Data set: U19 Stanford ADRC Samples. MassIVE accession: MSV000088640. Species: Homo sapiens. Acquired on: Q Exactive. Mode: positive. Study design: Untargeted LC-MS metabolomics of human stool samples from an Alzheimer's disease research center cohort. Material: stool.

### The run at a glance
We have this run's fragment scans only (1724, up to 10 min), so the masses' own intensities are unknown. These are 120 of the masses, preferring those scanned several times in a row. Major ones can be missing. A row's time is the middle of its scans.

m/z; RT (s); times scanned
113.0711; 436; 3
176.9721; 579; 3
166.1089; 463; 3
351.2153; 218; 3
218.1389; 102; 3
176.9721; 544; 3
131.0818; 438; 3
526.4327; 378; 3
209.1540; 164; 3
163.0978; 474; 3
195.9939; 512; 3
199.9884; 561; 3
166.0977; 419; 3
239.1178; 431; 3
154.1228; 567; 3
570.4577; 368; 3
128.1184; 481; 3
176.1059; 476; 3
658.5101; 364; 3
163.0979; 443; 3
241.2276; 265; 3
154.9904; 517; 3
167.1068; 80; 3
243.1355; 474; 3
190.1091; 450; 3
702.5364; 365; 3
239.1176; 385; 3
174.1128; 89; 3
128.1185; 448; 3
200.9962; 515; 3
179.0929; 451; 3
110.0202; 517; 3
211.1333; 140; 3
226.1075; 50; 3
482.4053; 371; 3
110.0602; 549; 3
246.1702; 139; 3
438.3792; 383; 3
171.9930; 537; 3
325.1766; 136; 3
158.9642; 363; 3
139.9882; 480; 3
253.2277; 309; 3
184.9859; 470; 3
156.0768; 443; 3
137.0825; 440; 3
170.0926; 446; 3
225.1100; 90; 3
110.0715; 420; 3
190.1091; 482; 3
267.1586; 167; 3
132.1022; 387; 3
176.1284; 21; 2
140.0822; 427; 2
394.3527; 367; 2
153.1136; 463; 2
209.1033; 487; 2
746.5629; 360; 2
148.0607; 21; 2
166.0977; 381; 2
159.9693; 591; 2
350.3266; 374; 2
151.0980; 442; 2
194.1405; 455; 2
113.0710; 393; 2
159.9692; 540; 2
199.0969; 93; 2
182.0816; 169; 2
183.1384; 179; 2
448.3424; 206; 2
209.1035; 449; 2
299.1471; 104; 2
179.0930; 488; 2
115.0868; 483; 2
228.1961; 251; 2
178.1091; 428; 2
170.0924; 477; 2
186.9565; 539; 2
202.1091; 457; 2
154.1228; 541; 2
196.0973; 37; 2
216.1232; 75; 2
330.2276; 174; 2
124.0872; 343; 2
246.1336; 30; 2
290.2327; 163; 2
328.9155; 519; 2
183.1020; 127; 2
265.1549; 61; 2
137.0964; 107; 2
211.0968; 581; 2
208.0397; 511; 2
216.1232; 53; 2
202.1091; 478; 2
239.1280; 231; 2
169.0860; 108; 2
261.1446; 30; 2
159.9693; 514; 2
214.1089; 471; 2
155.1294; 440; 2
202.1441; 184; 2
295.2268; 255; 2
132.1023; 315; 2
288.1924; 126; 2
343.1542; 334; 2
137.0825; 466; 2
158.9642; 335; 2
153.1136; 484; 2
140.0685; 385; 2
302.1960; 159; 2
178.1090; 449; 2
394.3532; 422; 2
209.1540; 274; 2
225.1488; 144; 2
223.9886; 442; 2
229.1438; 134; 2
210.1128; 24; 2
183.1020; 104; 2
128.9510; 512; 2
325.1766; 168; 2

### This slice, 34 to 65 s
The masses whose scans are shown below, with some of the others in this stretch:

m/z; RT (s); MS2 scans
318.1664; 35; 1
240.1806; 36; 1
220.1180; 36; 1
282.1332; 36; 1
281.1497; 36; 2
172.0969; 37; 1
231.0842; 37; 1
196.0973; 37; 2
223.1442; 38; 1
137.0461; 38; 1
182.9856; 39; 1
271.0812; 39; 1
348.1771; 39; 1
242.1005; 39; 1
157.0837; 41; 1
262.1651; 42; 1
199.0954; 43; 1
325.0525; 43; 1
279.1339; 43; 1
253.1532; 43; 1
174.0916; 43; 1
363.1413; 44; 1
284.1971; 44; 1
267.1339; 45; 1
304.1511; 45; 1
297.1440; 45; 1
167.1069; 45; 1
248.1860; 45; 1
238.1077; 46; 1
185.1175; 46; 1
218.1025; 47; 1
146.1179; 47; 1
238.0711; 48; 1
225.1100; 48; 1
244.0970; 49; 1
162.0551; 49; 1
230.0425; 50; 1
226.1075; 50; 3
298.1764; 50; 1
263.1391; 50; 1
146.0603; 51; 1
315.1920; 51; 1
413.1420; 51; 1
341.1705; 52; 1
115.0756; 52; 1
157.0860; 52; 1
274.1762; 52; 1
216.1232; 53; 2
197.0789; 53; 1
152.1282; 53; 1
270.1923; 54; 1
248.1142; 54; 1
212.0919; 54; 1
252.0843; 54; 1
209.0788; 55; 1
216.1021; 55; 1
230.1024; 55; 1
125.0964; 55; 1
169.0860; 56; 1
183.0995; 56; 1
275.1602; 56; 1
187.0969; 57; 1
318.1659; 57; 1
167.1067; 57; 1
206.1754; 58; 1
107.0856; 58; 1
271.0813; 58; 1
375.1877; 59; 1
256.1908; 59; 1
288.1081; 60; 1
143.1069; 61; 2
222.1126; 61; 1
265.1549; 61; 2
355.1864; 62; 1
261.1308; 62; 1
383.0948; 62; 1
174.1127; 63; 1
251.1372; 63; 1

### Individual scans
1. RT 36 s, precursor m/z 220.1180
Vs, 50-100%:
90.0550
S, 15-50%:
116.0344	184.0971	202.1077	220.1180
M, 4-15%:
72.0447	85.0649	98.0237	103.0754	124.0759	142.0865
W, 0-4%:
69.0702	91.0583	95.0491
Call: pantothenic acid, C9H17NO5, [M+H]+, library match (level 2). SMILES C(O)(C(=O)NCCC(=O)O)C(C)(C)CO. (Organic oxygen compounds > Organooxygen compounds).
Peaks: 69.0702 C5H9+; 72.0447 C3H6NO+; 85.0649 C5H9O+; 90.0550 C3H8NO2+; 95.0491 C6H7O+; 98.0237 C4H4NO2+; 103.0754 C5H11O2+ (piece *C(O)C(C)(C)CO); 116.0344 C4H6NO3+ (piece *C(=O)NCCC(=O)O); 124.0759 C7H10NO+; 142.0865 C7H12NO2+; 184.0971 C9H14NO3+; 202.1077 C9H16NO4+; 220.1180 precursor

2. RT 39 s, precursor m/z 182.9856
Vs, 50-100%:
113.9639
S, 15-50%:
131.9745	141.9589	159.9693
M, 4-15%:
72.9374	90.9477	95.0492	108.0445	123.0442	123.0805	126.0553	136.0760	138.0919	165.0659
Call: Likely inorganic or metal-containing ion. Confidence 0.80.

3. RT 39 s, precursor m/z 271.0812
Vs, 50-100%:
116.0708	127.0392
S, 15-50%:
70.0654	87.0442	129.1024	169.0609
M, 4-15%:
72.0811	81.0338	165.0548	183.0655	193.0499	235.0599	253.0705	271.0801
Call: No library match. No confident formula. By mass alone: 169.0609 C7H9N2O3+, 127.0392 C6H7O3+, 116.0708 C5H10NO2+, 87.0442 C4H7O2+, 81.0338 C5H5O+, 70.0654 C4H8N+.

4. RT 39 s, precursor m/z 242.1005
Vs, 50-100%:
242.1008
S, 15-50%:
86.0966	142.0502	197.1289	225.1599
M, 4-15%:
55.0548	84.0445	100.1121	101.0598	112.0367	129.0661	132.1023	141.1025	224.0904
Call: Comes out with scan 1, and the two masses fit one molecule, C9H17NO5, as [M+H]+ there and [M+Na]+ here. The ion is then C9H17NNaO5+.
Ranked candidates for C9H17NO5 [M+Na]+: 0.28 pantothenic acid, CC(C)(CO)C(O)C(=O)NCCC(=O)O; 0.72 none of these
Peaks: 55.0548 C4H7+; 84.0445 C4H6NO+; 86.0966 C5H12N+; 100.1121 C6H14N+; 101.0598 C5H9O2+; 112.0367 C3H7NNaO2+; 132.1023 C6H14NO2+; 142.0502 C6H8NO3+; 224.0904 C9H15NNaO4+; 242.1008 precursor

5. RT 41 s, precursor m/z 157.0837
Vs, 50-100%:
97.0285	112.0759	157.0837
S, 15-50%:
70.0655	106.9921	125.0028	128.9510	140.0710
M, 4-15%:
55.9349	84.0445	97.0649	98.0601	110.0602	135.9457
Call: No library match. No confident formula. By mass alone: 112.0759 C6H10NO+, 110.0602 C6H8NO+, 98.0601 C5H8NO+, 97.0285 C5H5O2+, 84.0445 C4H6NO+.

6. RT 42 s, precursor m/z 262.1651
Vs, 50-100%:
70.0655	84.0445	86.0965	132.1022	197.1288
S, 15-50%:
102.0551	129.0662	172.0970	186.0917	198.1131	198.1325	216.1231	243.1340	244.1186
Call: C12H24NO5+; most likely C12H23NO5 as [M+H]+. No structure assigned. A better scan would help confirm this. Confidence 0.75.
Peaks: 70.0655 C4H8N+; 84.0445 C4H6NO+; 86.0965 C5H12N+; 102.0551 C4H8NO2+; 132.1022 C6H14NO2+; 172.0970 C8H14NO3+; 198.1131 C10H16NO3+; 216.1231 C10H18NO4+

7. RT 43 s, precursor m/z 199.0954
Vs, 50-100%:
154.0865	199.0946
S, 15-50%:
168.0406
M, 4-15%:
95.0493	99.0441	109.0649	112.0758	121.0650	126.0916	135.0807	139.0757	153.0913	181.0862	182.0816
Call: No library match. No confident formula. By mass alone: 154.0865 C8H12NO2+, 139.0757 C8H11O2+, 135.0807 C9H11O+, 126.0916 C7H12NO+, 109.0649 C7H9O+, 99.0441 C5H7O2+.

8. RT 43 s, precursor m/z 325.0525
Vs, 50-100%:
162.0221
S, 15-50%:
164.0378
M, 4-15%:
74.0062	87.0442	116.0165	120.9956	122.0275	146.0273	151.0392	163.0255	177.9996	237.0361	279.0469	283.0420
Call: [M+H]+, C10H16N2O6S2, CC(=O)NC(CSSCC(NC(C)=O)C(=O)O)C(=O)O, N,N'-Diacetyl-L-cystine [level 2]. Class: Organic acids and derivatives / Carboxylic acids and derivatives.
Peaks: 74.0062 C2H4NS+; 116.0165 C4H6NOS+; 120.9956 C3H5O3S+; 122.0275 C3H8NO2S+; 146.0273 C5H8NO2S+; 162.0221 C5H8NO3S+ (piece *SCC(NC(C)=O)C(=O)O); 164.0378 C5H10NO3S+ (piece *SCC(NC(C)=O)C(=O)O); 177.9996 C5H8NO2S2+; 237.0361 C7H13N2O3S2+; 279.0469 C9H15N2O4S2+; 283.0420 C8H15N2O5S2+

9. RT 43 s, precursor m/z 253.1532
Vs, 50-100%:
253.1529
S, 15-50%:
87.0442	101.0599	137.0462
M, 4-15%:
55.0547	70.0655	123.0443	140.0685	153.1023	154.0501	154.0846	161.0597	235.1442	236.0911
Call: C11H22N2NaO3+; most likely C11H22N2O3 as [M+Na]+. No structure assigned. Confidence 0.83. Class: Carboxylic acids and derivatives. A better scan would help confirm this.
Peaks: 55.0547 C4H7+; 70.0655 C4H8N+; 87.0442 C4H7O2+; 101.0599 C5H9O2+; 123.0443 C7H7O2+; 140.0685 C5H11NNaO2+; 153.1023 C8H13N2O+; 154.0846 C6H13NNaO2+; 253.1529 precursor

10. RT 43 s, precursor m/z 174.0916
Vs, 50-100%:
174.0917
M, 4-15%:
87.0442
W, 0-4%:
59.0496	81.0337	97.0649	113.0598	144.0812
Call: The ion is C11H12NO+. A better scan would help confirm this.

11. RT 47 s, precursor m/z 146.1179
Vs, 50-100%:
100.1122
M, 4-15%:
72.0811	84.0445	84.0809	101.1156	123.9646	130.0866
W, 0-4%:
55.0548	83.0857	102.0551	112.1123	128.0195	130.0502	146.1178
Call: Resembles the [M+H]+ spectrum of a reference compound (CCC=CCCCNC(C(=O)O)C(C)C, m/z 214.1802); the precursor differs by -C5H8. Ion C7H16NO2+, neutral C7H15NO2. The formula is firmer than the structure.
Peaks: 55.0548 C4H7+; 72.0811 C4H10N+; 84.0809 C5H10N+; 100.1122 C6H14N+; 130.0866 C6H12NO2+; 146.1178 precursor

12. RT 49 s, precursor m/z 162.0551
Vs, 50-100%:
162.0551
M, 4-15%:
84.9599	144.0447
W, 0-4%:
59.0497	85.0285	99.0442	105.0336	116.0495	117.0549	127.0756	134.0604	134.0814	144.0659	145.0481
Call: C9H8NO2+; most likely C9H7NO2 as [M+H]+. No structure assigned. Confidence 0.98.
Ranked candidates for C9H7NO2 [M+H]+: 0.10 Quinoline-4,8-diol, Oc1ccnc2c(O)cccc12; 0.08 5-hydroxy-1H-quinolin-2-one, O=c1ccc2c(O)cccc2[nH]1; 0.07 2,8-Quinolinediol, O=c1ccc2cccc(O)c2[nH]1; 0.03 3,4-dihydroxyquinoline, Oc1cnc2ccccc2c1O; 0.72 none of these
Peaks: 85.0285 C4H5O2+; 105.0336 C7H5O+; 116.0495 C8H6N+; 134.0604 C8H8NO+; 144.0447 C9H6NO+; 162.0551 precursor

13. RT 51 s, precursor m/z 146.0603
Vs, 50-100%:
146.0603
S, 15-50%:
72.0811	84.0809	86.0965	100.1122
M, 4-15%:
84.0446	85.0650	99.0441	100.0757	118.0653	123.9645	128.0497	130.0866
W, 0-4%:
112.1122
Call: The ion is C9H8NO+. A better scan would help confirm this. Much of the strong signal is not assigned to this ion.

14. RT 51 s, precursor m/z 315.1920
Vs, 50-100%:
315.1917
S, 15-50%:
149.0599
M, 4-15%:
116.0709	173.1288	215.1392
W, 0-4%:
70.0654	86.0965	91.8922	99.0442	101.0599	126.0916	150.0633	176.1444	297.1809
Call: Best ion formula, uncertain: C15H27N2O5+. Confidence 0.60.
Ranked candidates for C15H26N2O5 [M+H]+: 0.37 CC(C)C(NC(=O)OC(C)(C)C)C(=O)N1CCCC1C(=O)O; 0.05 CCC(O)C(=O)NC(C(=O)N1CCCC1C(=O)O)C(C)CC; 0.58 none of these
Peaks: 70.0654 C4H8N+; 86.0965 C5H12N+; 99.0442 C5H7O2+; 101.0599 C5H9O2+; 116.0709 C5H10NO2+; 126.0916 C7H12NO+; 149.0599 C9H9O2+; 173.1288 C8H17N2O2+; 176.1444 C12H18N+; 215.1392 C10H19N2O3+; 297.1809 C15H25N2O4+; 315.1917 precursor

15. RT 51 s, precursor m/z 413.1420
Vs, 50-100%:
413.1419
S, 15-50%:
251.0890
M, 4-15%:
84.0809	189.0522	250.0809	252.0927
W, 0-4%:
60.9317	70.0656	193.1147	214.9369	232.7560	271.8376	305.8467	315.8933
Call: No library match. No confident formula. Mass differences fit C6H10O5 to 251.0890. By mass alone: 84.0809 C5H10N+, 70.0656 C4H8N+.

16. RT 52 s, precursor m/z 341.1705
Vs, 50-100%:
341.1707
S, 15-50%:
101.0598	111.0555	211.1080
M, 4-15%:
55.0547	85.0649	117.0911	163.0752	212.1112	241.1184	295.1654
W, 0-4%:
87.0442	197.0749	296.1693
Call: [M+H]+ of C16H24N2O6; best candidate, uncertain: Miridesap, O=C(O)C1CCCN1C(=O)CCCCC(=O)N1CCCC1C(=O)O. A better scan would help confirm this. Confidence 0.51.
Ranked candidates for C16H24N2O6 [M+H]+: 0.51 Miridesap, O=C(O)C1CCCN1C(=O)CCCCC(=O)N1CCCC1C(=O)O; 0.49 none of these
Peaks: 55.0547 C4H7+; 85.0649 C5H9O+; 87.0442 C4H7O2+; 101.0598 C5H9O2+; 111.0555 C5H7N2O+; 117.0911 C6H13O2+; 163.0752 C10H11O2+; 211.1080 C10H15N2O3+; 241.1184 C11H17N2O4+; 295.1654 C15H23N2O4+; 341.1707 precursor

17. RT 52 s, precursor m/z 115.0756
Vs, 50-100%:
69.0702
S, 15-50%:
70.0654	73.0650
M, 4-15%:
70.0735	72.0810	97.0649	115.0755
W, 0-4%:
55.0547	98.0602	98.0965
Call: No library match. No confident formula. Mass differences fit C2H2O to 73.0650, CH2O2 to 69.0702. By mass alone: 97.0649 C6H9O+, 73.0650 C4H9O+, 70.0654 C4H8N+, 69.0702 C5H9+.

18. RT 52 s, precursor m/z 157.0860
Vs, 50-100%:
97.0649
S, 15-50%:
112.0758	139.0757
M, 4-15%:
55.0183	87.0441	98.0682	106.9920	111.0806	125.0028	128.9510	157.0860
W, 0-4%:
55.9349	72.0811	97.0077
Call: C8H13O3+; most likely C8H12O3 as [M+H]+. No structure assigned. Confidence 0.86.
Ranked candidates for C8H12O3 [M+H]+: 0.14 6-(2-oxopropyl)oxan-2-one, CC(=O)CC1CCCC(=O)O1; 0.08 5-butanoyloxolan-2-one, CCCC(=O)C1CCC(=O)O1; 0.04 3-(3-oxobutyl)oxolan-2-one, CC(=O)CCC1CCOC1=O; 0.74 none of these
Peaks: 55.0183 C3H3O+; 87.0441 C4H7O2+; 97.0649 C6H9O+; 111.0806 C7H11O+; 139.0757 C8H11O2+; 157.0860 precursor

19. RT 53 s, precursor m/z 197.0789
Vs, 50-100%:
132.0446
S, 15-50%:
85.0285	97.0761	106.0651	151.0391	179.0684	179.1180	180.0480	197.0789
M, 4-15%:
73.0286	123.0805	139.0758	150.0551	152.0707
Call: Best ion formula, uncertain: C8H14NaO4+. A better scan would help confirm this.

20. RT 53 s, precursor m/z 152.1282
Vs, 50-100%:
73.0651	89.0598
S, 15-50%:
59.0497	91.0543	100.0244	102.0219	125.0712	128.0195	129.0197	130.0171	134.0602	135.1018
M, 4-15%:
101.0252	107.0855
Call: [M+NH4]+ of C6H14O3; best candidate, uncertain: 2-(2-Ethoxyethoxy)ethanol, CCOCCOCCO.

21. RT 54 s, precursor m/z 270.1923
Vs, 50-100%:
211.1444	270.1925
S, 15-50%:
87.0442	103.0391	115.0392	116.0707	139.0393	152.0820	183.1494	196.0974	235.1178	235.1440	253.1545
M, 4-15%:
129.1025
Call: Best ion formula, uncertain: C12H24N5O2+. A better scan would help confirm this. Confidence 0.76.
Ranked candidates for C12H23N5O2 [M+H]+: 0.27 cyclo(L-Leu-Arg), CC(C)CC1NC(=O)C(CCCNC(=N)N)NC1=O; 0.03 CCC(C)C1NC(=O)C(CCCNC(=N)N)NC1=O (in silico); 0.70 none of these
Peaks: 87.0442 C4H7O2+; 116.0707 C5H10NO2+; 129.1025 C6H13N2O+; 152.0820 C7H10N3O+; 183.1494 C10H19N2O+; 211.1444 C11H19N2O2+; 270.1925 precursor

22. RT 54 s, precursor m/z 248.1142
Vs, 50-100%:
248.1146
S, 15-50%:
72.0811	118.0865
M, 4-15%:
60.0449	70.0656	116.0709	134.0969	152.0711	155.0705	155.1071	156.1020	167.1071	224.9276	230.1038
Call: Best ion formula, uncertain: C11H14N5O2+. Confidence 0.59.
Peaks: 60.0449 C2H6NO+; 70.0656 C4H8N+; 72.0811 C4H10N+; 116.0709 C5H10NO2+; 134.0969 C9H12N+; 152.0711 C8H10NO2+; 230.1038 C11H12N5O+; 248.1146 precursor

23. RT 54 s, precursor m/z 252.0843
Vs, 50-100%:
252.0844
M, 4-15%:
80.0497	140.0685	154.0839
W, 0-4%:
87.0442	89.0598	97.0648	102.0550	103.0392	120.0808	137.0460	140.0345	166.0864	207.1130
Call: The ion is C10H15NNaO5+. Confidence 0.98. Class: Carboxylic acids and derivatives. This ion alone may not settle the call.
Peaks: 80.0497 C5H6N+; 87.0442 C4H7O2+; 89.0598 C4H9O2+; 97.0648 C6H9O+; 102.0550 C4H8NO2+; 103.0392 C4H7O3+; 120.0808 C8H10N+; 140.0345 C6H6NO3+; 140.0685 C5H11NNaO2+; 154.0839 C6H13NNaO2+; 166.0864 C9H12NO2+; 252.0844 precursor

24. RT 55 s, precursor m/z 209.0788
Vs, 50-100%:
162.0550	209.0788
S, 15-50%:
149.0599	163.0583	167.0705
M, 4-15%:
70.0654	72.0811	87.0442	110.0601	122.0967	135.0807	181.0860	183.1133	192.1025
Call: The ion is C9H14NaO4+. This ion alone may not settle the call.

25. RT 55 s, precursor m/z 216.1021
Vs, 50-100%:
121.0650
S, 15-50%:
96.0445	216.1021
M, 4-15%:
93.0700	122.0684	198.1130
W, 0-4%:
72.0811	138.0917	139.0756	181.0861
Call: Best ion formula, uncertain: C13H14NO2+. Confidence 0.88.
Peaks: 93.0700 C7H9+; 96.0445 C5H6NO+; 121.0650 C8H9O+; 216.1021 precursor

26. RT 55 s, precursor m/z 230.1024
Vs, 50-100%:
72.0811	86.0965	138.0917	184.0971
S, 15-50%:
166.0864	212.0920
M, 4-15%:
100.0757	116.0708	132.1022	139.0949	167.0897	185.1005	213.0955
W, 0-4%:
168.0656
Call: The ion is C10H16NO5+. Confidence 1.00. Class: Carboxylic acids and derivatives.
Peaks: 72.0811 C4H10N+; 86.0965 C5H12N+; 100.0757 C5H10NO+; 116.0708 C5H10NO2+; 132.1022 C6H14NO2+; 138.0917 C8H12NO+; 166.0864 C9H12NO2+; 184.0971 C9H14NO3+; 212.0920 C10H14NO4+

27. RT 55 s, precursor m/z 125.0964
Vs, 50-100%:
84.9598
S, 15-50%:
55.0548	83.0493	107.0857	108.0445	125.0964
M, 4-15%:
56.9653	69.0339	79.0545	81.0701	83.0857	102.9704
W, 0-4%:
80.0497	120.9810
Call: C8H13O+; most likely C8H12O as [M+H]+. No structure assigned. Much of the strong signal is not assigned to this ion.

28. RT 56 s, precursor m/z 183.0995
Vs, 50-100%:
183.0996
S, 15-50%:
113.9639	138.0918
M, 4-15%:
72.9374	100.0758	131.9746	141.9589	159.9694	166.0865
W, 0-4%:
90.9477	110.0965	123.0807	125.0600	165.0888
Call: Likely inorganic or metal-containing ion. Confidence 0.80.

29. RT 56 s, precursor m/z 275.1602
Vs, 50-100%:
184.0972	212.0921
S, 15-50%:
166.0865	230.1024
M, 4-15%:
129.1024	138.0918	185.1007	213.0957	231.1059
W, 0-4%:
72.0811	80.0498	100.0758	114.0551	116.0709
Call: Best ion formula, uncertain: C12H23N2O5+. Confidence 0.86.
Peaks: 129.1024 C6H13N2O+; 138.0918 C8H12NO+; 166.0865 C9H12NO2+; 184.0972 C9H14NO3+; 212.0921 C10H14NO4+; 230.1024 C10H16NO5+

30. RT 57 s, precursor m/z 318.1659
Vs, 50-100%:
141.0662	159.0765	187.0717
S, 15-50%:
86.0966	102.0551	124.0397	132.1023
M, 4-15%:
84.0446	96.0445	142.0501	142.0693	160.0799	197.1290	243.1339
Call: [M+H]+ of C13H23N3O6; a weak lead is Gly-Glu-Leu, CC(C)CC(NC(=O)C(CCC(=O)O)NC(=O)CN)C(=O)O or something close to it. Confidence 0.51. Class: Carboxylic acids and derivatives.
Ranked candidates for C13H23N3O6 [M+H]+: 0.33 Gly-Glu-Leu, CC(C)CC(NC(=O)C(CCC(=O)O)NC(=O)CN)C(=O)O; 0.09 Gly-Glu-Ile, CCC(C)C(NC(=O)C(CCC(=O)O)NC(=O)CN)C(=O)O; 0.58 none of these
Peaks: 84.0446 C4H6NO+; 86.0966 C5H12N+; 96.0445 C5H6NO+; 102.0551 C4H8NO2+; 124.0397 C6H6NO2+; 132.1023 C6H14NO2+; 141.0662 C6H9N2O2+; 142.0501 C6H8NO3+; 159.0765 C6H11N2O3+; 187.0717 C7H11N2O4+; 197.1290 C10H17N2O2+; 243.1339 C11H19N2O4+

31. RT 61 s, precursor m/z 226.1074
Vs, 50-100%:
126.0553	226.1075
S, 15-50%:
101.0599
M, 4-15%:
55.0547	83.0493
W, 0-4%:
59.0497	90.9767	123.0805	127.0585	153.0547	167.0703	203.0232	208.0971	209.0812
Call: C11H16NO4+; most likely C11H15NO4 as [M+H]+. No structure assigned. Confidence 0.85.
Ranked candidates for C11H15NO4 [M+H]+: 0.17 5-(3-hydroxy-2-methyl-4-oxo-1-pyridinyl)pentanoic acid, Cc1c(O)c(=O)ccn1CCCCC(=O)O; 0.83 none of these
Peaks: 55.0547 C4H7+; 59.0497 C3H7O+; 83.0493 C5H7O+; 101.0599 C5H9O2+; 126.0553 C6H8NO2+; 226.1075 precursor

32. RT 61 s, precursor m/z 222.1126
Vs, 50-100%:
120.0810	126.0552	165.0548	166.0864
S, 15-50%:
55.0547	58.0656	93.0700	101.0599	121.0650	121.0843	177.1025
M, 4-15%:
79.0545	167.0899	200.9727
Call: C12H16NO3+; most likely C12H15NO3 as [M+H]+. No structure assigned. Confidence 0.91.
Peaks: 55.0547 C4H7+; 58.0656 C3H8N+; 79.0545 C6H7+; 93.0700 C7H9+; 101.0599 C5H9O2+; 120.0810 C8H10N+; 121.0650 C8H9O+; 126.0552 C6H8NO2+; 165.0548 C9H9O3+; 166.0864 C9H12NO2+

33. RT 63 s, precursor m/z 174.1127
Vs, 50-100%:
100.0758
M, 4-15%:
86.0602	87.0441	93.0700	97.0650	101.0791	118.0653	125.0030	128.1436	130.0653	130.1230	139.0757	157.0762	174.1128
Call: The ion is C8H16NO3+. Confidence 0.99.
Peaks: 86.0602 C4H8NO+; 87.0441 C4H7O2+; 93.0700 C7H9+; 97.0650 C6H9O+; 100.0758 C5H10NO+; 130.1230 C7H16NO+; 139.0757 C8H11O2+; 174.1128 precursor

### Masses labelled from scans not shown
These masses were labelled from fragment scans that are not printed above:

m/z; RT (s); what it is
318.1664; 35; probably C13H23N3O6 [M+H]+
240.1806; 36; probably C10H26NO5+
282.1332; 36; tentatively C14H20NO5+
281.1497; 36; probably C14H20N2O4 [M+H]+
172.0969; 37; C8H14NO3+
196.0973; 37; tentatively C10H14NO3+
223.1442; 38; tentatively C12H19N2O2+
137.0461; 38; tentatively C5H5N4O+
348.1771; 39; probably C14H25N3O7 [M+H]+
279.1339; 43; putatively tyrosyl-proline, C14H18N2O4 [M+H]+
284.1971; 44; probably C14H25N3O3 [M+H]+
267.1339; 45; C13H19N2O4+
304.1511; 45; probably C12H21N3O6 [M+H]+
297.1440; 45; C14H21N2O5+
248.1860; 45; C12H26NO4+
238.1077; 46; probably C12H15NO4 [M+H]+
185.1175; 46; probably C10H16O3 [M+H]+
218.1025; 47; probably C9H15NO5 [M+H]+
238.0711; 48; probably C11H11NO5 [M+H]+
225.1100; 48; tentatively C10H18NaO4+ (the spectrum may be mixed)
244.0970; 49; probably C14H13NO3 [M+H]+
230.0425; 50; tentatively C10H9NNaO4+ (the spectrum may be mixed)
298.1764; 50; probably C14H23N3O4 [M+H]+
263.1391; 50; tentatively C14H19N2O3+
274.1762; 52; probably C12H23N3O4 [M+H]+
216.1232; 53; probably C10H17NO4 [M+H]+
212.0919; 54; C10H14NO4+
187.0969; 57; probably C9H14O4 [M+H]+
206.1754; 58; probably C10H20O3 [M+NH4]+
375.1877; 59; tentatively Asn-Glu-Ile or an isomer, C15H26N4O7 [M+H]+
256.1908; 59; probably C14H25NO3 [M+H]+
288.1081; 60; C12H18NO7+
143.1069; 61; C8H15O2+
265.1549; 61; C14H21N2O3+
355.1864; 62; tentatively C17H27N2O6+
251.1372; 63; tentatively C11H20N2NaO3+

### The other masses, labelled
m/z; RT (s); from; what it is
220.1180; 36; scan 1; putatively pantothenic acid, C9H17NO5 [M+H]+
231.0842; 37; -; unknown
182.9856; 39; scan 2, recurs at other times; probably an inorganic or metal-containing ion (perhaps background, or a peak's tail)
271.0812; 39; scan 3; unknown
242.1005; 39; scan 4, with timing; probably [M+Na]+ of the molecule that gives 220.1180 (putatively pantothenic acid)
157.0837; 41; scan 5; unknown
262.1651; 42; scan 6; probably C12H23NO5 [M+H]+
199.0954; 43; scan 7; unknown
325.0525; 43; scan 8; putatively N,N'-Diacetyl-L-cystine, C10H16N2O6S2 [M+H]+
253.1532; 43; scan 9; probably C11H22N2O3 [M+Na]+
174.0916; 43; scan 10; probably C11H12NO+
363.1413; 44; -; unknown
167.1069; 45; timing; probably [M+H-H2O]+ of the molecule that gives 185.1175 (C10H16O3)
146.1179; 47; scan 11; probably C7H15NO2 [M+H]+
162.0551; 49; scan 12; probably C9H7NO2 [M+H]+
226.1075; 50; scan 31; probably C11H15NO4 [M+H]+
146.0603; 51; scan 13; probably C9H8NO+ (the spectrum may be mixed)
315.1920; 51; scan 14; tentatively C15H27N2O5+
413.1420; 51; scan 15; unknown
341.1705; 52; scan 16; tentatively Miridesap, C16H24N2O6 [M+H]+
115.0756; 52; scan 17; unknown
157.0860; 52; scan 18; probably C8H12O3 [M+H]+
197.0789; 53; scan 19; tentatively C8H14NaO4+
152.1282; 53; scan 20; tentatively 2-(2-Ethoxyethoxy)ethanol, C6H14O3 [M+NH4]+, usually a lab contaminant
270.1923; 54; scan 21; tentatively C12H24N5O2+
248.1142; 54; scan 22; tentatively C11H14N5O2+
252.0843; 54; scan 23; probably C10H15NNaO5+
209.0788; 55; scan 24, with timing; probably [M+Na]+ of the molecule that gives 187.0969 (C9H14O4)
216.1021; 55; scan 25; tentatively C13H14NO2+
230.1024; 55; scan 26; C10H16NO5+
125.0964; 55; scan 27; probably C8H12O [M+H]+ (the spectrum may be mixed)
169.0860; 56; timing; probably [M+H-H2O]+ of the molecule that gives 187.0969 (C9H14O4)
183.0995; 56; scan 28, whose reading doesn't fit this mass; unknown
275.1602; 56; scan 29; tentatively C12H23N2O5+
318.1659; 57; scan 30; tentatively Gly-Glu-Leu or an isomer, C13H23N3O6 [M+H]+
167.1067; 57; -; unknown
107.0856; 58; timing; probably [M+H-H2O]+ of the molecule that gives 125.0964 (C8H12O)
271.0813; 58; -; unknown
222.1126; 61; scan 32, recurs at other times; probably C12H15NO3 [M+H]+ (perhaps background, or a peak's tail)
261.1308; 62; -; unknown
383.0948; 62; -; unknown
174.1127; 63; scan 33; C8H16NO3+

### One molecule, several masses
- At 36 s, 2 masses probably come from one molecule, putatively pantothenic acid (C9H17NO5): 220.1180 [M+H]+ and 242.1005 [M+Na]+.
- At 46 s, 2 masses probably come from one molecule, C10H16O3: 185.1175 [M+H]+ and 167.1069 [M+H-H2O]+.
- At 55 s, 2 masses probably come from one molecule, C8H12O: 125.0964 [M+H]+ and 107.0856 [M+H-H2O]+.
- At 57 s, 3 masses probably come from one molecule, C9H14O4: 187.0969 [M+H]+, 209.0788 [M+Na]+ and 169.0860 [M+H-H2O]+.